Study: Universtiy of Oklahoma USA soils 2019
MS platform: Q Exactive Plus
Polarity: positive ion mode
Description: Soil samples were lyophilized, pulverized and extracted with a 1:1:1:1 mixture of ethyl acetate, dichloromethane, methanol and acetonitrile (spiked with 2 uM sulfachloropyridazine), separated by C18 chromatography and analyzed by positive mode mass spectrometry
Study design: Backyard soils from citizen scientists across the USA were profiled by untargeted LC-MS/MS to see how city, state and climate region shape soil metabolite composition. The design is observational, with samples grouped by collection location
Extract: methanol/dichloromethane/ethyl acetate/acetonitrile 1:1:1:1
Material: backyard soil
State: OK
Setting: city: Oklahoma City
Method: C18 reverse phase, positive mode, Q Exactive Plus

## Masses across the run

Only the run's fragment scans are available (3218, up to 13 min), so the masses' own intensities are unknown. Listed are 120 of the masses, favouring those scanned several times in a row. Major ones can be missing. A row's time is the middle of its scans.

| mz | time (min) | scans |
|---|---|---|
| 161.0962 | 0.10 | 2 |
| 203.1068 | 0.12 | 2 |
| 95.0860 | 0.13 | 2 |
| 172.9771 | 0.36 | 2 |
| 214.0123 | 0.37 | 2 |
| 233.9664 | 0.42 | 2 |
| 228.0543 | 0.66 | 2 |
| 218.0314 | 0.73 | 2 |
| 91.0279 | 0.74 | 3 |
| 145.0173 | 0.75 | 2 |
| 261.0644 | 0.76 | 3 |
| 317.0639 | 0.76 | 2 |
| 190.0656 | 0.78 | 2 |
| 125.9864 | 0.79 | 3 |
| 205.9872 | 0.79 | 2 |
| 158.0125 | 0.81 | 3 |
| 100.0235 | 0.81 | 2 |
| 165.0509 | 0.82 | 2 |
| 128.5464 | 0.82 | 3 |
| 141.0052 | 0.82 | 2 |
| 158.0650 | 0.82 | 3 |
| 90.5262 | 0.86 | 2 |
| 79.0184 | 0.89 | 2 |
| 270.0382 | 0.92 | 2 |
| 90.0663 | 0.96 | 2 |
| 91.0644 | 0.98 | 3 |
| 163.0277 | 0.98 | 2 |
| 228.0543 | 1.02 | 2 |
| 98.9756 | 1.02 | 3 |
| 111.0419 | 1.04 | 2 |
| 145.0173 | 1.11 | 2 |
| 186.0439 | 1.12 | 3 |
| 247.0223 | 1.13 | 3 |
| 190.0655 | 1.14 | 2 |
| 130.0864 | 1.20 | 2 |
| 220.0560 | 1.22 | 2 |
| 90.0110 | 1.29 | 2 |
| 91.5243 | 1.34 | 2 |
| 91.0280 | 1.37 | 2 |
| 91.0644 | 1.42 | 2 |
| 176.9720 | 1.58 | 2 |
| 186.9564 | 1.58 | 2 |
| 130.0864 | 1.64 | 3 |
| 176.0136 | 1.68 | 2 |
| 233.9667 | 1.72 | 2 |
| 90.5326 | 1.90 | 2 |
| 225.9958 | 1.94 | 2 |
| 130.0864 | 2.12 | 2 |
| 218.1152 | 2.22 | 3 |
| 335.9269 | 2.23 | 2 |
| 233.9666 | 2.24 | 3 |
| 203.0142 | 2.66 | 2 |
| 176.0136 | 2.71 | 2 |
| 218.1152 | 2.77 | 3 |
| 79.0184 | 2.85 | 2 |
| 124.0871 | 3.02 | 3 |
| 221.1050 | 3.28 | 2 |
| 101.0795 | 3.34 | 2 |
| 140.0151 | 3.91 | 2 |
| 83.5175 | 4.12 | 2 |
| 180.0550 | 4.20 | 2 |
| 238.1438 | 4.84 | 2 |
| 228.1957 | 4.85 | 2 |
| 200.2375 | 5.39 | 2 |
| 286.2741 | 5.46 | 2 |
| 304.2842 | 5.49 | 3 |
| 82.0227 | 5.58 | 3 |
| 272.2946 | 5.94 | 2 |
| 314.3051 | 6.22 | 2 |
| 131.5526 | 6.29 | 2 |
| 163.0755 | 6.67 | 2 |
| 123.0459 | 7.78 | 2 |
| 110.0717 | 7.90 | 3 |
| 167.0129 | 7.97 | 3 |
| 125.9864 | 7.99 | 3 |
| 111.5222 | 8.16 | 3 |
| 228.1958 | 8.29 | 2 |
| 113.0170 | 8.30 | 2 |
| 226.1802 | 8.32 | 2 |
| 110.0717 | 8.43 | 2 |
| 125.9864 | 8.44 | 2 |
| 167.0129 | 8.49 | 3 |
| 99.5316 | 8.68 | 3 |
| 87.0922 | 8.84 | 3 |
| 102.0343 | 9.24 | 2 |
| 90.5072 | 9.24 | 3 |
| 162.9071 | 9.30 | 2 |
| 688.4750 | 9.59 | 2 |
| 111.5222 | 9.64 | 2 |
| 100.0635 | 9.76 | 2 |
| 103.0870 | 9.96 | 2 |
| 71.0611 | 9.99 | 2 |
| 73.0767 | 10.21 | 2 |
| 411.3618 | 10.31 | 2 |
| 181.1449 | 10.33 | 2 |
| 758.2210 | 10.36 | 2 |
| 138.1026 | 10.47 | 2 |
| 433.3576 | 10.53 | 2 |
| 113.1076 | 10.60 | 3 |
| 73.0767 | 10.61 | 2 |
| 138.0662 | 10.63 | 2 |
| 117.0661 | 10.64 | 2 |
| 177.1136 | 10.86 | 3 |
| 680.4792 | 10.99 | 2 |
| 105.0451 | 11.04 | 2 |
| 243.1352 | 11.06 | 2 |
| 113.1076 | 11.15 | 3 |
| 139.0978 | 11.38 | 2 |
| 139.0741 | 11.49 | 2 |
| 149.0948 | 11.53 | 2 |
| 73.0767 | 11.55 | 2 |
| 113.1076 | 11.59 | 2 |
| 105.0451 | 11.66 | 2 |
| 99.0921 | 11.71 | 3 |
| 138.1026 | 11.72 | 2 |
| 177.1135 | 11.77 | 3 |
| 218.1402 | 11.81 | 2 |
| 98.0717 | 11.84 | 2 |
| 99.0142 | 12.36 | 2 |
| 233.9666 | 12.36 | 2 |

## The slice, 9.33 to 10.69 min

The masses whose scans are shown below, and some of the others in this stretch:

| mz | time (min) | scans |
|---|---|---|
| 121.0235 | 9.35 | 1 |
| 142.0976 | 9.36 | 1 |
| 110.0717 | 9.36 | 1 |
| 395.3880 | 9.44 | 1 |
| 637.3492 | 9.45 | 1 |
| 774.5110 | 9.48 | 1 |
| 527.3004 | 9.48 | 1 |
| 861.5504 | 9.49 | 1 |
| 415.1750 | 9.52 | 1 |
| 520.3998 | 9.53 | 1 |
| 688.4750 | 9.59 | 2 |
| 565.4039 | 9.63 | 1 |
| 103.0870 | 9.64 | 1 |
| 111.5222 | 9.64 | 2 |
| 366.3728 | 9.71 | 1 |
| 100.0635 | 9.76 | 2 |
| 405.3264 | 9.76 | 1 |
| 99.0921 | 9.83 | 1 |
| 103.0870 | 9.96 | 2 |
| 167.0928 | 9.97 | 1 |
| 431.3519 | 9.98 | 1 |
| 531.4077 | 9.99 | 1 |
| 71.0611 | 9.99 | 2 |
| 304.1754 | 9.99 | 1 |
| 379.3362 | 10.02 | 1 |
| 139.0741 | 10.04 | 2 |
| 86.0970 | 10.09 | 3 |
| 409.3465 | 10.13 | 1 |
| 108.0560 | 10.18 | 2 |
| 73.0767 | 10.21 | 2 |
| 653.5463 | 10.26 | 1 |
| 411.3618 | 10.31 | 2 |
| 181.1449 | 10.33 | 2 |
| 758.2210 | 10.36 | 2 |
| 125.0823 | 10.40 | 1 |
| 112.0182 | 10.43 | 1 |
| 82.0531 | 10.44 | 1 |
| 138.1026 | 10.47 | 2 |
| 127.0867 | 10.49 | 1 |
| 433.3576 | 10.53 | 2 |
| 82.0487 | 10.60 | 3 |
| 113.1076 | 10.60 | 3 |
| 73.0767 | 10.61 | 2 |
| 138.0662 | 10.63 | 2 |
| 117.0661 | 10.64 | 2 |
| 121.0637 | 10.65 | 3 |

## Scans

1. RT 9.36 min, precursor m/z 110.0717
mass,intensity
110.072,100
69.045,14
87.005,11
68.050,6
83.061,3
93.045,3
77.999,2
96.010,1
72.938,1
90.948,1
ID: The ion is C5H8N3+.
Peaks: m/z 68.050 C4H6N+ (loss of CH2N2); m/z 69.045 C3H5N2+ (loss of C2H3N); m/z 83.061 C4H7N2+ (loss of HCN); m/z 93.045 C5H5N2+ (loss of NH3); m/z 110.072 C5H8N3+ precursor

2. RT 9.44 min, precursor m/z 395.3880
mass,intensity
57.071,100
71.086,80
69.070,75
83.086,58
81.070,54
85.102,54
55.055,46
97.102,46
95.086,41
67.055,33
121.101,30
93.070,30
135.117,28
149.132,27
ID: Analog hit: FA 22:1 | [M+H]+ | delta +56.0626 | +C4H8. Formula C26H50O2, [M+H]+. Suggests C4H8 more (longer chain).
Peaks: m/z 55.055 C4H7+; m/z 57.071 C4H9+; m/z 67.055 C5H7+; m/z 69.070 C5H9+; m/z 71.086 C5H11+; m/z 81.070 C6H9+; m/z 83.086 C6H11+; m/z 85.102 C6H13+; m/z 93.070 C7H9+; m/z 95.086 C7H11+; m/z 97.102 C7H13+; m/z 121.101 C9H13+; m/z 135.117 C10H15+; m/z 149.132 C11H17+

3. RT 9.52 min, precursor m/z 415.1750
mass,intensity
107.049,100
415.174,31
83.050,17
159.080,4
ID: The ion is best explained as C23H27O7+.
Peaks: m/z 83.050 C5H7O+; m/z 107.049 C7H7O+; m/z 159.080 C11H11O+; m/z 415.174 C23H27O7+ precursor

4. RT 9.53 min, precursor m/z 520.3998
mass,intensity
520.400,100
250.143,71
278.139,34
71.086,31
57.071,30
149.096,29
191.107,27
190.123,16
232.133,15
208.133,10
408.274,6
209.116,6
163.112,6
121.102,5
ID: Best ion formula, uncertain: C31H54NO5+.
Peaks: m/z 57.071 C4H9+; m/z 71.086 C5H11+; m/z 121.102 C9H13+; m/z 149.096 C10H13O+; m/z 163.112 C11H15O+; m/z 190.123 C12H16NO+; m/z 191.107 C12H15O2+; m/z 208.133 C12H18NO2+; m/z 232.133 C14H18NO2+; m/z 250.143 C14H20NO3+; m/z 278.139 C15H20NO4+; m/z 408.274 C23H38NO5+; m/z 520.400 C31H54NO5+ precursor

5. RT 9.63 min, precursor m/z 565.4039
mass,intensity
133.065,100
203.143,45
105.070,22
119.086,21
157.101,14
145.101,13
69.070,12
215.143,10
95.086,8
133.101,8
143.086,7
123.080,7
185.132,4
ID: Canthaxanthin (Euglenanone), C40H52O2, [M+H]+, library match (level 2). SMILES C1(C=CC(C)=CC=CC(C)=CC=CC=C(C)C=CC=C(C)C=CC2=C(C)C(=O)CCC2(C)C)=C(C)C(=O)CCC1(C)C.
Peaks: m/z 69.070 C5H9+; m/z 95.086 C7H11+; m/z 105.070 C8H9+; m/z 119.086 C9H11+; m/z 123.080 C8H11O+; m/z 133.065 C9H9O+; m/z 133.101 C10H13+; m/z 143.086 C11H11+; m/z 145.101 C11H13+; m/z 157.101 C12H13+; m/z 185.132 C14H17+; m/z 203.143 C14H19O+ from *C=C(C)C=CC1=C(C)C(=O)CCC1(C)C; m/z 215.143 C15H19O+

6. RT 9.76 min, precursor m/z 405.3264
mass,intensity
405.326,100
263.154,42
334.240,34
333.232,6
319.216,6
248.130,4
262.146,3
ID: Best ion formula, uncertain: C28H41N2+.
Peaks: m/z 263.154 C18H19N2+; m/z 319.216 C22H27N2+ (loss of C6H14); m/z 333.232 C23H29N2+ (loss of C5H12); m/z 334.240 C23H30N2+•; m/z 405.326 C28H41N2+ precursor

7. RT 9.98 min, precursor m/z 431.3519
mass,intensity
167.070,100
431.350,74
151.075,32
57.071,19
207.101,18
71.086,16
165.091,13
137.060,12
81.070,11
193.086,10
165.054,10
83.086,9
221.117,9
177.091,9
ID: The ion is C28H47O3+.
Peaks: m/z 57.071 C4H9+; m/z 71.086 C5H11+; m/z 81.070 C6H9+; m/z 83.086 C6H11+; m/z 137.060 C8H9O2+; m/z 151.075 C9H11O2+; m/z 165.054 C9H9O3+; m/z 165.091 C10H13O2+; m/z 167.070 C9H11O3+; m/z 177.091 C11H13O2+; m/z 193.086 C11H13O3+; m/z 207.101 C12H15O3+; m/z 221.117 C13H17O3+; m/z 431.350 C28H47O3+ precursor

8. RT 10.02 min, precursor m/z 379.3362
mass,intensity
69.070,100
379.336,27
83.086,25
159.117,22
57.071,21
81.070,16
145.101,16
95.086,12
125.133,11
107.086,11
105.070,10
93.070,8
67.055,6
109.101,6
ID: The ion is C28H43+.
Possible structures (probability): 26% Ergosterol, CC(C)C(C)C=CC(C)C1CCC2C3=CC=C4CC(O)CCC4(C)C3CCC21C as [M+H-H2O]+; 8% CC(C)C(C)C=CC(C)C1CCC2C3C(O)C=C4CC(O)CCC4(C)C3CCC12C as [M+H-2H2O]+; 4% CC1=C(C=CC2=CCCC3(C)C2CCC3C(C)C=CC(C)C(C)C)CC(O)CC1 as [M+H-H2O]+; 3% ergosta-7,22-diene-3beta,6beta-diol, CC(C)C(C)C=CC(C)C1CCC2C3=CC(O)C4CC(O)CCC4(C)C3CCC21C as [M+H-2H2O]+; 59% none of these
Peaks: m/z 57.071 C4H9+; m/z 67.055 C5H7+; m/z 69.070 C5H9+; m/z 81.070 C6H9+; m/z 83.086 C6H11+; m/z 93.070 C7H9+; m/z 95.086 C7H11+; m/z 105.070 C8H9+; m/z 107.086 C8H11+; m/z 109.101 C8H13+; m/z 125.133 C9H17+; m/z 145.101 C11H13+; m/z 159.117 C12H15+; m/z 379.336 C28H43+ precursor

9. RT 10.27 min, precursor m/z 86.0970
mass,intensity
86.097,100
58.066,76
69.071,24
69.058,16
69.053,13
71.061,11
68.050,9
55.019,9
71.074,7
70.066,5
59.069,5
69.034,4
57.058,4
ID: Ion C5H12N+, likely [M+H]+ of C5H11N; structure open.
Possible structures for C5H11N [M+H]+ (probability): 6% pentan-3-imine, CCC(=N)CC; 4% pentan-2-imine, CCCC(C)=N; 90% none of these
Peaks: m/z 58.066 C3H8N+ (loss of C2H4); m/z 69.071 C5H9+ (loss of NH3); m/z 70.066 C4H8N+ (loss of CH4); m/z 86.097 C5H12N+ precursor

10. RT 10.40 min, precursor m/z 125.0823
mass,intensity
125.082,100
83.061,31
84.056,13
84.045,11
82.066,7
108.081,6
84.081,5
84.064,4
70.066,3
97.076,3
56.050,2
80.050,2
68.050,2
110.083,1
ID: By mass alone: 108.081 C7H10N+, 97.076 C5H9N2+, 84.081 C5H10N+, 84.045 C4H6NO+, 83.061 C4H7N2+, 82.066 C5H8N+, 80.050 C5H6N+, 70.066 C4H8N+, 56.050 C3H6N+. Possible markers: 84.081 (lysine or pipecolate immonium), 84.045 (glutamate or glutamine fragment). Formula: undetermined. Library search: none.

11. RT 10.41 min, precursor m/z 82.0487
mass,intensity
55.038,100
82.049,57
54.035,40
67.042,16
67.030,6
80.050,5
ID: Neutral losses: HCN to 55.038. Formula: undetermined. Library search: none.

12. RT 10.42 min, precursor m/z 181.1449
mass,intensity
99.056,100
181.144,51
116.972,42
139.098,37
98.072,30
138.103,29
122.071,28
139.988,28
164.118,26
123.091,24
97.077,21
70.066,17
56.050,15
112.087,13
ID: Best ion formula, uncertain: C9H17N4+.
Peaks: m/z 56.050 C3H6N+; m/z 70.066 C4H8N+; m/z 97.077 C5H9N2+ (loss of C4H8N2); m/z 98.072 C4H8N3+ (loss of C5H9N); m/z 112.087 C5H10N3+ (loss of C4H7N); m/z 122.071 C6H8N3+ (loss of C3H9N); m/z 123.091 C7H11N2+ (loss of C2H6N2); m/z 138.103 C7H12N3+ (loss of C2H5N); m/z 139.098 C6H11N4+ (loss of C3H6); m/z 164.118 C9H14N3+ (loss of NH3); m/z 181.144 C9H17N4+ precursor

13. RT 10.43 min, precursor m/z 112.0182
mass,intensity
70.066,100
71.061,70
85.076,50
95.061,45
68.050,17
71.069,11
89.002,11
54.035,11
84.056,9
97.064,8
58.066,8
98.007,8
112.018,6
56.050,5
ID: Formula: undetermined. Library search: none.

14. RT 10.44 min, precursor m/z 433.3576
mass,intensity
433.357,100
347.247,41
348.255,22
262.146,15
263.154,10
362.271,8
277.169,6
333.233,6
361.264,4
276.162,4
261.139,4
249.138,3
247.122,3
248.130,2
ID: Ion C30H45N2+, likely [M+H]+ of C30H44N2; structure open.
Peaks: m/z 263.154 C18H19N2+; m/z 277.169 C19H21N2+; m/z 333.233 C23H29N2+; m/z 347.247 C24H31N2+ (loss of C6H14); m/z 348.255 C24H32N2+•; m/z 361.264 C25H33N2+ (loss of C5H12); m/z 362.271 C25H34N2+•; m/z 433.357 C30H45N2+ precursor

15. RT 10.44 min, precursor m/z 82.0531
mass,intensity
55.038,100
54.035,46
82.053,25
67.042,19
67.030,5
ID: By mass alone: 67.030 C3H3N2+, 54.035 C3H4N+. Formula: undetermined. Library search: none.

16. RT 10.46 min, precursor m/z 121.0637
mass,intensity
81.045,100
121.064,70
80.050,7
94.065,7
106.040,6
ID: By mass alone: 81.045 C4H5N2+, 80.050 C5H6N+. Formula: undetermined. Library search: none.

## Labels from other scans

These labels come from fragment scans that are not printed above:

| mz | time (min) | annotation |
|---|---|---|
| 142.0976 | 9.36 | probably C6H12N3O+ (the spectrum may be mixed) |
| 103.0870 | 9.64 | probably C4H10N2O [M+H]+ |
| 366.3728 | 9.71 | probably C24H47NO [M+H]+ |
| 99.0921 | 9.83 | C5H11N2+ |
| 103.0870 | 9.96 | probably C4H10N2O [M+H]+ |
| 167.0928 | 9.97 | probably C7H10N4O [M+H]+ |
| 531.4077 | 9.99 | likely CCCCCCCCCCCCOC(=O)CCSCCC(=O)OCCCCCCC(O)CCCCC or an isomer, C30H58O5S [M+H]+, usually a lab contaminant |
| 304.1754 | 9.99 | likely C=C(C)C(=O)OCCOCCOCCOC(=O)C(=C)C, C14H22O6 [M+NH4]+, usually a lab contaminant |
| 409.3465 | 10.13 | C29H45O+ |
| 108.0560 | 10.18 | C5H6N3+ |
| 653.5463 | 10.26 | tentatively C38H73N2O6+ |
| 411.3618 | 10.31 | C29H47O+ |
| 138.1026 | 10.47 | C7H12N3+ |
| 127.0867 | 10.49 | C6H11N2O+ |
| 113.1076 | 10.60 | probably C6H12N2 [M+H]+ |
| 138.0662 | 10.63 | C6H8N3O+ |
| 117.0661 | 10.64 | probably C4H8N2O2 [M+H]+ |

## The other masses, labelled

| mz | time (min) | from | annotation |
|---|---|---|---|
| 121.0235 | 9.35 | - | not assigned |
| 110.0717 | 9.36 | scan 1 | C5H8N3+ |
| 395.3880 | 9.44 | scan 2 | probably C26H50O2 [M+H]+ |
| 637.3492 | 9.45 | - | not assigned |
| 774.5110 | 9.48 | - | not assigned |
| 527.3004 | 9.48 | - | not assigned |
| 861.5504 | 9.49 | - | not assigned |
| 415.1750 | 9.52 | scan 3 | C23H27O7+ |
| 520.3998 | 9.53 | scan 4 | tentatively C31H54NO5+ |
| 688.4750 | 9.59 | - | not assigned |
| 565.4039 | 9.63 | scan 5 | putatively Canthaxanthin (Euglenanone), C40H52O2 [M+H]+ |
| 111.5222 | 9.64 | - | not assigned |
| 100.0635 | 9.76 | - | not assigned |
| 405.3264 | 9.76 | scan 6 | tentatively C28H41N2+ |
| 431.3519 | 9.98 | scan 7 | C28H47O3+ |
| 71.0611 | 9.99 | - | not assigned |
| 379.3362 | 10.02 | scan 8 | C28H43+ |
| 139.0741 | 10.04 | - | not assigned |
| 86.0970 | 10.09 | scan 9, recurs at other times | probably C5H11N [M+H]+ (perhaps background, or a peak's tail) |
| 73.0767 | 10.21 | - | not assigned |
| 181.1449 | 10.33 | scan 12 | tentatively C9H17N4+ |
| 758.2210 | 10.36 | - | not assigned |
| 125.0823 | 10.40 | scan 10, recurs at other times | not assigned (perhaps background, or a peak's tail) |
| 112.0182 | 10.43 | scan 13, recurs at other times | not assigned (perhaps background, or a peak's tail) |
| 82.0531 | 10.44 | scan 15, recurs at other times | not assigned (perhaps background, or a peak's tail) |
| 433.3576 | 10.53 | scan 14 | probably C30H44N2 [M+H]+ |
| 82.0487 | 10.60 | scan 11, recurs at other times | not assigned (perhaps background, or a peak's tail) |
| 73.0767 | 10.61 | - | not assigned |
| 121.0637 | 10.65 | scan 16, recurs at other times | not assigned (perhaps background, or a peak's tail) |